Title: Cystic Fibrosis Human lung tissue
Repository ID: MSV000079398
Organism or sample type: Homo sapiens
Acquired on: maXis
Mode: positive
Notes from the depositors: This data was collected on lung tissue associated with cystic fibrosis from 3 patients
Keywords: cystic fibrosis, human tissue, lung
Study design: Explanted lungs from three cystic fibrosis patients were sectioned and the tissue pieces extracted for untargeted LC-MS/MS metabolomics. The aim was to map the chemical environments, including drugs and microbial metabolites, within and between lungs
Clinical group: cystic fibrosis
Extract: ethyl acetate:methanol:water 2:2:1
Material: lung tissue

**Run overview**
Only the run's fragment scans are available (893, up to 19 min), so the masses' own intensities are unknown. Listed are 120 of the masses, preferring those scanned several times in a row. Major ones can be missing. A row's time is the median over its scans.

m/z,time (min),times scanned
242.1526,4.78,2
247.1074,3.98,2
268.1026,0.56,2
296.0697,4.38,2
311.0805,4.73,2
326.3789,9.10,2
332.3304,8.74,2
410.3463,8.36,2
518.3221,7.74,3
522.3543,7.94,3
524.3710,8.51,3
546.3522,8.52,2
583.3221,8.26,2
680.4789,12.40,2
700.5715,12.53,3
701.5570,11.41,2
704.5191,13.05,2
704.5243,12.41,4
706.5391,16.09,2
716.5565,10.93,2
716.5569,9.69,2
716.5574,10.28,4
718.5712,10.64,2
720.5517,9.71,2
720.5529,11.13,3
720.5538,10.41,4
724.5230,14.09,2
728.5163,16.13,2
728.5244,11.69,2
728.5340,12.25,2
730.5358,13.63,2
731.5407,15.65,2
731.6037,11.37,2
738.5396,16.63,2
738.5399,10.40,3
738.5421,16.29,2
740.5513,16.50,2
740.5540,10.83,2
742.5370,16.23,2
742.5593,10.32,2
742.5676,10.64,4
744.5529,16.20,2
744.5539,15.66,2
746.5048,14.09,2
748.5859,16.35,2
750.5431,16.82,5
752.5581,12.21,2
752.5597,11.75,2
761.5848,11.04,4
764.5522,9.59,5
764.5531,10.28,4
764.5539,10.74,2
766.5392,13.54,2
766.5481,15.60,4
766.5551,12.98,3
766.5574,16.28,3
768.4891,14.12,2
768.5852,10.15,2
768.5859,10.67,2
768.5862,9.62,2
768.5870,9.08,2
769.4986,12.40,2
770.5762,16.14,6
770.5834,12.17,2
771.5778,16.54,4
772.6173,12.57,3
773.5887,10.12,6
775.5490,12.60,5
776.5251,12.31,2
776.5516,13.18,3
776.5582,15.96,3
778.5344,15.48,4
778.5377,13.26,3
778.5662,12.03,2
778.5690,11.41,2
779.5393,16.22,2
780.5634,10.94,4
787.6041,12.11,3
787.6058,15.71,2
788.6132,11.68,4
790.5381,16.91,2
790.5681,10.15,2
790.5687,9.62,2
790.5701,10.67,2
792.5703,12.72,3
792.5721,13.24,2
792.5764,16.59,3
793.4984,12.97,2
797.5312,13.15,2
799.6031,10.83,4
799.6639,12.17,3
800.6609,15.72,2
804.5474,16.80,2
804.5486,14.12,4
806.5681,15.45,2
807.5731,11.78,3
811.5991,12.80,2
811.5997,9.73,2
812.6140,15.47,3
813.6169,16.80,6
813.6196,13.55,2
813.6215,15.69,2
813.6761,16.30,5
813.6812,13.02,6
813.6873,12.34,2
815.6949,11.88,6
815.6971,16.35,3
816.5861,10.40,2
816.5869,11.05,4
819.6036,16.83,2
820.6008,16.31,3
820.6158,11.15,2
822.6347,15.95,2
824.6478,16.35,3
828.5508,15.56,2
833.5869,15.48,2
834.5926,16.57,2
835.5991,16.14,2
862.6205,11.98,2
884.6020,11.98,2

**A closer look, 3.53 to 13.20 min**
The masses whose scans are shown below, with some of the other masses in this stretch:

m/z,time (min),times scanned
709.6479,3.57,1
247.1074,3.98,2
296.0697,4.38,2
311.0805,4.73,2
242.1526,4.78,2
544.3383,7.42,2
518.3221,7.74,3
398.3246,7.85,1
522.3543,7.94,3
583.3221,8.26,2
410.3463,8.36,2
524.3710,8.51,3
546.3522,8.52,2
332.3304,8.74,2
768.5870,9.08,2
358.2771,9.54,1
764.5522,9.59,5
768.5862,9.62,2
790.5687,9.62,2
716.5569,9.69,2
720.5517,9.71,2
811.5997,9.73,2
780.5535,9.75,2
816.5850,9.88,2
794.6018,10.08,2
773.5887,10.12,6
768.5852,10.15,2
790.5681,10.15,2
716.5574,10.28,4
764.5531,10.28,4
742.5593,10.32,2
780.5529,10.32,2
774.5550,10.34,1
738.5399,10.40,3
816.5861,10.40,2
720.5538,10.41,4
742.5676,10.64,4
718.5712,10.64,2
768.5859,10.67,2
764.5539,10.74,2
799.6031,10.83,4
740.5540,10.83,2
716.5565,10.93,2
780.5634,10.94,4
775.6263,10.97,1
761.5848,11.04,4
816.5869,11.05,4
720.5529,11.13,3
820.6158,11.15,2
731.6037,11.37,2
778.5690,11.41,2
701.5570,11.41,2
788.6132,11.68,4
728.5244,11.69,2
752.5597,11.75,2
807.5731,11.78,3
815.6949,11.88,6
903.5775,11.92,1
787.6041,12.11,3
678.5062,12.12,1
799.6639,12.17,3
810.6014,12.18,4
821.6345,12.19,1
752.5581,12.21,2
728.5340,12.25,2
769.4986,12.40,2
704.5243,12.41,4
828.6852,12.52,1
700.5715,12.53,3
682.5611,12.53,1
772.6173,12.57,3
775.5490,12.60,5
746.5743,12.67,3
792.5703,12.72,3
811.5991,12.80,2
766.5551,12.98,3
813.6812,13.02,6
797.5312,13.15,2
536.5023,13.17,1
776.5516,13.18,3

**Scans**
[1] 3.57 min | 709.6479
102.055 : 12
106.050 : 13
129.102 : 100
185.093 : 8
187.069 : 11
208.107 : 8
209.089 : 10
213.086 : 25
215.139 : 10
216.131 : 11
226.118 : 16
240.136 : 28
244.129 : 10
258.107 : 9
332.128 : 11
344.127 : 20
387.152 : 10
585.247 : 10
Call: Unknown.

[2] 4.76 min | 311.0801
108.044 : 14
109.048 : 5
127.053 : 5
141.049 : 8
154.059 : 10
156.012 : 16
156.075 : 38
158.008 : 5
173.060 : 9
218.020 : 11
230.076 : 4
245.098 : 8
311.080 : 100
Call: Likely Sulfadimethoxine, COc1cc(NS(=O)(=O)c2ccc(N)cc2)nc(OC)n1 (C12H14N4O4S, [M+H]+). (p = 0.76). Likely class: Benzene and substituted derivatives.
Peaks: 311.080 precursor; 156.075 C6H10N3O2+; 156.012 C6H6NO2S+; 127.053 C10H7+; 108.044 C6H6NO+
Possible structures for C12H14N4O4S [M+H]+ (probability): 76% Sulfadimethoxine, COc1cc(NS(=O)(=O)c2ccc(N)cc2)nc(OC)n1; 9% sulphamoprine, COc1cc(OC)nc(NS(=O)(=O)c2ccc(N)cc2)n1; 5% Sulfadoxine, COc1ncnc(NS(=O)(=O)c2ccc(N)cc2)c1OC; 10% none of these

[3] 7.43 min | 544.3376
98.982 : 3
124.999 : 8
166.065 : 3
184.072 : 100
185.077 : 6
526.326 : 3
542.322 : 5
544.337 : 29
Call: Tentatively the lipid LPC 20:4 (C28H50NO7P, [M+H]+). (p = 0.53)

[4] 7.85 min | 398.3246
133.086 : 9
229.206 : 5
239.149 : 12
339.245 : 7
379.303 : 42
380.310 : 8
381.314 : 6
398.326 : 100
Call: Candidate ion formulas, none certain: C23H44NO4+, score 0.36.

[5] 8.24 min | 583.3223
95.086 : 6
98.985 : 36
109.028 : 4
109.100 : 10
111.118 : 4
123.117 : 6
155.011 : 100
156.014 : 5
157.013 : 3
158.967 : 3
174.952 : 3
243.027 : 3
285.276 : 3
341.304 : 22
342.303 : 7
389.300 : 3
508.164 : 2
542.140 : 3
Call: Likely the lipid LPI 18:0 (C27H53O12P, [M+H-H2O]+). (p = 0.75).
Peaks: 341.304 C21H41O3+; 123.117 C9H15+; 111.118 C8H15+; 109.100 C8H13+; 98.985 H4O4P+; 95.086 C7H11+

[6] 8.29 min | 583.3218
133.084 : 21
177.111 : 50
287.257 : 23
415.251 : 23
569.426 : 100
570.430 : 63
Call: Tentative composition C27H52O11P+. A better scan would help confirm this. Much of the strong signal is not assigned to this ion.

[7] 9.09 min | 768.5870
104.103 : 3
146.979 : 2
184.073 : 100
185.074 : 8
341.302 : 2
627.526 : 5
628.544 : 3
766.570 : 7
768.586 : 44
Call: [M+H]+ of PC O-36:4, C44H82NO7P. A better scan would help confirm this. (p = 0.90)

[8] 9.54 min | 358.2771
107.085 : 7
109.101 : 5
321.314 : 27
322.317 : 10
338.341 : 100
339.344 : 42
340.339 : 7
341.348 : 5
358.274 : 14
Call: No annotation.

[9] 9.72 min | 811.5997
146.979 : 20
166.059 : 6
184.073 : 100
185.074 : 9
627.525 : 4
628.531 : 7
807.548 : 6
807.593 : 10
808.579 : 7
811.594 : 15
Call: Likely the lipid PC 38:4 (C46H84NO8P, [M+H]+). What was isolated is the M+1 isotope of that ion. (p = 0.77)

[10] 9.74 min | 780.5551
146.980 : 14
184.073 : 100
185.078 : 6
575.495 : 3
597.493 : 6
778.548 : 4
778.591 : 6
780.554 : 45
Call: Tentative composition C42H80NNaO8P+. Another ion of the same compound would help confirm this. (p = 0.87)

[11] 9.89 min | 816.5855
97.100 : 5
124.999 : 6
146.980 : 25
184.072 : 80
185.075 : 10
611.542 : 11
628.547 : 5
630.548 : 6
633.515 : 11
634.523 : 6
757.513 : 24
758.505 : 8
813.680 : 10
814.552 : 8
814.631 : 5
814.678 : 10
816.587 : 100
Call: Tentative composition C46H84NNaO7P+. (p = 0.85). Likely class: Glycerophospholipids.
Peaks: 816.587 precursor; 758.505 C42H74NNaO7P+; 757.513 C43H75NaO7P+; 611.542 C41H71O3+; 97.100 C7H13+

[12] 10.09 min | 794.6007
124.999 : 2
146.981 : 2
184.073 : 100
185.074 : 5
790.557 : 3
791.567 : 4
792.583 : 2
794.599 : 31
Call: Tentative composition C46H85NO7P+. (p = 0.63)

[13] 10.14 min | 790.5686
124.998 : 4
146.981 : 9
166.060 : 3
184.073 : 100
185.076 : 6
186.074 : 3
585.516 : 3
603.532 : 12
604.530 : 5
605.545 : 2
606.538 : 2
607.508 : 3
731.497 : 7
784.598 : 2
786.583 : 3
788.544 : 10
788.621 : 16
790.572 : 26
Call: Tentative composition C44H82NNaO7P+. (p = 0.74). Likely class: Glycerophospholipids.
Peaks: 790.572 precursor; 731.497 C41H73NaO7P+

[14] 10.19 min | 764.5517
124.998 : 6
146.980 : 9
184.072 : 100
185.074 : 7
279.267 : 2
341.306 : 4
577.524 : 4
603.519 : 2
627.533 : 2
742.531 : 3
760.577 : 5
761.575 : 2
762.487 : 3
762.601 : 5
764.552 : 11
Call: Tentative composition C42H80NNaO7P+. Another ion of the same compound would help confirm this. (p = 0.77)

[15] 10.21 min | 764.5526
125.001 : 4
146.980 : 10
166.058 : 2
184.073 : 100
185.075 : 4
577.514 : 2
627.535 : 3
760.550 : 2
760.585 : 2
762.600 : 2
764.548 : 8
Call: Tentative composition C42H80NNaO7P+. (p = 0.89) Likely class: Glycerophospholipids. Another ion of the same compound would help confirm this.

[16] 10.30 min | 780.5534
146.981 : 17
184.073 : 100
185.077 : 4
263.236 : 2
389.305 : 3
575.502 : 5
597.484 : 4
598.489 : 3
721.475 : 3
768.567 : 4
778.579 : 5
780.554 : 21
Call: Tentative composition C42H80NNaO8P+. (p = 0.62) Likely class: Glycerophospholipids.

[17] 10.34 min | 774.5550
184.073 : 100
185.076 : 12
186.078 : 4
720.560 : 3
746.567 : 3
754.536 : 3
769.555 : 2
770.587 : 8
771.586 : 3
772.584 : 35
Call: Tentatively the lipid PC 34:2;O (C42H80NO9P, [M+H]+). (p = 0.77)

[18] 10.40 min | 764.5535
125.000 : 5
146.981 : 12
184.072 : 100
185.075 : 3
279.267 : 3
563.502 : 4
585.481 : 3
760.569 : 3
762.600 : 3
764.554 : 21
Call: Tentative composition C42H80NNaO7P+. Another ion of the same compound would help confirm this. (p = 0.54)

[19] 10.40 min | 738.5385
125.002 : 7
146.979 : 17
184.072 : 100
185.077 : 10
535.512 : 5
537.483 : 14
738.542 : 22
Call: Ion C42H77NO7P+, likely [M+H]+ of C42H76NO7P; structure open. A better scan would help confirm this. (p = 0.87).
Peaks: 738.542 precursor; 537.483 C34H65O4+

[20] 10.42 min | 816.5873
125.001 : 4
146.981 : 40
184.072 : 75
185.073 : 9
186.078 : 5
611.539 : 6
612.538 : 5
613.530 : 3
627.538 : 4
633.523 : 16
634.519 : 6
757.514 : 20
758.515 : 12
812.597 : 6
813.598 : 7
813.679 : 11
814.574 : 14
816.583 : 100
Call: Tentative composition C46H84NNaO7P+. (p = 0.77). Likely class: Glycerophospholipids.
Peaks: 816.583 precursor; 757.514 C43H75NaO7P+

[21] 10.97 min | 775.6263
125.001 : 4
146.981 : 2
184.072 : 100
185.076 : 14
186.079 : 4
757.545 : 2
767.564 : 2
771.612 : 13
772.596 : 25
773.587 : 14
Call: Likely the lipid SM 38:1;O3 (C43H87N2O7P, [M+H]+). (p = 0.83)

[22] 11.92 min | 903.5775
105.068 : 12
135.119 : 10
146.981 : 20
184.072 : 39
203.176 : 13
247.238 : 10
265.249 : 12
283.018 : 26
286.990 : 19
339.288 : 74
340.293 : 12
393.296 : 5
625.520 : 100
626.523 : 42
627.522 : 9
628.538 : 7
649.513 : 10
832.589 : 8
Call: Composition C47H85NO13P+; not identified further. (p = 0.95) Likely class: Glycerophospholipids. What was isolated is the M+1 isotope of that ion.

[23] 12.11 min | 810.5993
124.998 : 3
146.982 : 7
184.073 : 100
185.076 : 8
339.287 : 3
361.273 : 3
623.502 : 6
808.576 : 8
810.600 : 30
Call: Ion C46H85NO8P+, likely [M+H]+ of C46H84NO8P; structure open. (p = 0.93).
Peaks: 810.600 precursor; 623.502 C34H72O7P+

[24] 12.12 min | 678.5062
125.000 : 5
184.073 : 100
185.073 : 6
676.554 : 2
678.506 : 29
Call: Ion C36H73NO8P+, likely [M+H]+ of C36H72NO8P; structure open. (p = 1.00) Likely class: Glycerophospholipids.

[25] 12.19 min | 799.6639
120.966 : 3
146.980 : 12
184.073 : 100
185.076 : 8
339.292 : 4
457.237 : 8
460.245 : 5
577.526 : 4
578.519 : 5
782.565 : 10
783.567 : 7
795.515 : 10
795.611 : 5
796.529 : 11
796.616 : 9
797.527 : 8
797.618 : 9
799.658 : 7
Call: [M+H]+ of SM 41:2;O2, C46H91N2O6P. (p = 0.99)

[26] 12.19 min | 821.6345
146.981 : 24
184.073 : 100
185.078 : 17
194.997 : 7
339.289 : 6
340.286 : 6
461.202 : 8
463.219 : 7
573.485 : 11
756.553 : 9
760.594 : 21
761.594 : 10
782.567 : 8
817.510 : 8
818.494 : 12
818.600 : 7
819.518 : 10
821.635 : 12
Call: Likely the lipid PC 36:1;O (C44H86NO9P, [M+NH4]+). (p = 0.73)

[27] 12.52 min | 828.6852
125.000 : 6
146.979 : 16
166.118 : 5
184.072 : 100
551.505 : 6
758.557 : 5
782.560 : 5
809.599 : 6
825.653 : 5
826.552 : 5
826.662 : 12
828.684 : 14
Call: Tentative composition C48H95NO7P+. (p = 0.67).
Peaks: 828.684 precursor; 551.505 C35H67O4+

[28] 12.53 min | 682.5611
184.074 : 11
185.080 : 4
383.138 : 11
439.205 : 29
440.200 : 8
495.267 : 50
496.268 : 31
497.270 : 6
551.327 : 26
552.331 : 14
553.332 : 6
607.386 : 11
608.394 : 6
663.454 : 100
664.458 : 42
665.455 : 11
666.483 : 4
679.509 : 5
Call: Tentative composition C40H76NO7+. Another ion of the same compound would help confirm this. Much of the strong signal is not assigned to this ion.

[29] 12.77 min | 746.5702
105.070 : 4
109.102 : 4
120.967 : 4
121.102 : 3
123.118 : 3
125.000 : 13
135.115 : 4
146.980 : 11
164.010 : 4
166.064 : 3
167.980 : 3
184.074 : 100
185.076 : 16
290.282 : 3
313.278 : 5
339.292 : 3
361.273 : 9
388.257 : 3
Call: Likely the lipid PC 33:1 (C41H80NO8P, [M+H]+). (p = 0.85).
Peaks: 361.273 C23H37O3+; 164.010 C4H7NO4P+; 105.070 C8H9+

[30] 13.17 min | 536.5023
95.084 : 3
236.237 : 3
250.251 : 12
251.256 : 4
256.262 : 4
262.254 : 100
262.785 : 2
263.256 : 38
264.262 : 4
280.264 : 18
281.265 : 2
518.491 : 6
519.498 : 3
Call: Tentatively the lipid Cer 34:2;O2 (C34H65NO3, [M+H]+). (p = 0.54).
Peaks: 518.491 C34H64NO2+; 280.264 C18H34NO+; 262.254 C18H32N+; 250.251 C17H32N+

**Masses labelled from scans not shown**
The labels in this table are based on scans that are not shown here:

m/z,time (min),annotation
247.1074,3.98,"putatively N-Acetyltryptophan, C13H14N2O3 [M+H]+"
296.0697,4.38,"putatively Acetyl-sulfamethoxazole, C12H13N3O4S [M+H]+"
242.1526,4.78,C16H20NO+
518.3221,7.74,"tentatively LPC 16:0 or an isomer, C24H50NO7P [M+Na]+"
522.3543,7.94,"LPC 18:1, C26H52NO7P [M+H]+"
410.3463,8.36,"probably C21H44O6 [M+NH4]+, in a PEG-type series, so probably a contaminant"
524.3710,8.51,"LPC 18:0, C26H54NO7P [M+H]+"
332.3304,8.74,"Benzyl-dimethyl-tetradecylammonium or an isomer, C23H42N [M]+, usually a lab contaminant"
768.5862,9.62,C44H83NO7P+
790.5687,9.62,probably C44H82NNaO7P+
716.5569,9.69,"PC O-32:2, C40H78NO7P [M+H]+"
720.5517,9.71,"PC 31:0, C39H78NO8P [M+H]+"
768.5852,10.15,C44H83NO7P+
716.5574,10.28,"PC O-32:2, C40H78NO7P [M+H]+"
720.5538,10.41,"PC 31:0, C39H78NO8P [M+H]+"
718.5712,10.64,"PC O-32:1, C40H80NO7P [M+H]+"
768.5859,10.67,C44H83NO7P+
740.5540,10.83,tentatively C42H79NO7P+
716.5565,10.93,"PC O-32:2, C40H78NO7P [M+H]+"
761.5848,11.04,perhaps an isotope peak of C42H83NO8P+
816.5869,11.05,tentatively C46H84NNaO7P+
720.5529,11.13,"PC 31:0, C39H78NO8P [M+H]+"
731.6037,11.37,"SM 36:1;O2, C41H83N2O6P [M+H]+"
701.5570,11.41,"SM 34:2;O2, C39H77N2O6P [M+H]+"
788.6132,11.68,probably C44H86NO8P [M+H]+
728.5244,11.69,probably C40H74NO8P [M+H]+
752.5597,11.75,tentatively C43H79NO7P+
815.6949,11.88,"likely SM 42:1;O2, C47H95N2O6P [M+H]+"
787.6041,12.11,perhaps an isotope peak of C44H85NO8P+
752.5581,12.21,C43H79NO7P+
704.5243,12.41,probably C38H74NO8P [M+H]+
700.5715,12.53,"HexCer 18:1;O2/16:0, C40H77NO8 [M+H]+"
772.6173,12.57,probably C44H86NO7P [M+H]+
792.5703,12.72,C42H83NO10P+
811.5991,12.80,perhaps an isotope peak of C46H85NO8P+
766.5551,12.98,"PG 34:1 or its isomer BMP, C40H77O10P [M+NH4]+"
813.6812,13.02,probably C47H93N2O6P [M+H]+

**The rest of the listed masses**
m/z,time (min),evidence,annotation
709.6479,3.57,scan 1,unknown
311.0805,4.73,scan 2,"likely Sulfadimethoxine, C12H14N4O4S [M+H]+, often an added standard"
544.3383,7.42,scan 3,"tentatively LPC 20:4, C28H50NO7P [M+H]+"
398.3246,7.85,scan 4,unknown
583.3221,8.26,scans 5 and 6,"likely LPI 18:0, C27H53O12P [M+H-H2O]+"
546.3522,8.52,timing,probably [M+Na]+ of the molecule that gives 524.3710 (LPC 18:0)
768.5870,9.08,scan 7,"likely PC O-36:4, C44H82NO7P [M+H]+"
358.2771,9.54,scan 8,unknown
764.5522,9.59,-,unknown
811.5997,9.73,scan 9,perhaps an isotope peak of C46H85NO8P+
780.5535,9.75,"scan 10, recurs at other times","tentatively C42H80NNaO8P+ (perhaps background, or a peak's tail)"
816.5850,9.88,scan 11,tentatively C46H84NNaO7P+
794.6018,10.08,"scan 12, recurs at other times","tentatively C46H85NO7P+ (perhaps background, or a peak's tail)"
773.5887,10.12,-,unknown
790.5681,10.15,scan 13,tentatively C44H82NNaO7P+
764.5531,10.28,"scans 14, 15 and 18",tentatively C42H80NNaO7P+
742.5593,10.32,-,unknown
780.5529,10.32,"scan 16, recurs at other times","tentatively C42H80NNaO8P+ (perhaps background, or a peak's tail)"
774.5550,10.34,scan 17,"tentatively PC 34:2;O, C42H80NO9P [M+H]+"
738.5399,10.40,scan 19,probably C42H76NO7P [M+H]+
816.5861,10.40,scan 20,tentatively C46H84NNaO7P+
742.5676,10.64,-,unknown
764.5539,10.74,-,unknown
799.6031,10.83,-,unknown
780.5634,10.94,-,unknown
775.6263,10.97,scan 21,"likely SM 38:1;O3, C43H87N2O7P [M+H]+"
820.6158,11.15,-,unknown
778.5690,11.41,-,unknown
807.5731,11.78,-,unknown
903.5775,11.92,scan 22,perhaps an isotope peak of C47H85NO13P+
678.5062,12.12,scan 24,probably C36H72NO8P [M+H]+
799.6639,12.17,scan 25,"SM 41:2;O2, C46H91N2O6P [M+H]+"
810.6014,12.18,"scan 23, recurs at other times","probably C46H84NO8P [M+H]+ (perhaps background, or a peak's tail)"
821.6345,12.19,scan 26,"likely PC 36:1;O, C44H86NO9P [M+NH4]+"
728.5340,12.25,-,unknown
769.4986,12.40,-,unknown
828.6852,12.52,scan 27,tentatively C48H95NO7P+
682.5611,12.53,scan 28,tentatively C40H76NO7+ (the spectrum may be mixed)
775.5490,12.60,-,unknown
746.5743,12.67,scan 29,"likely PC 33:1, C41H80NO8P [M+H]+"
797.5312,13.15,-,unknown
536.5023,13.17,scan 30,"tentatively Cer 34:2;O2, C34H65NO3 [M+H]+"
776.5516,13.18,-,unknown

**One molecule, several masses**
- At 8.51 min, 2 masses probably come from one molecule, LPC 18:0 (C26H54NO7P): 524.3710 [M+H]+ and 546.3522 [M+Na]+.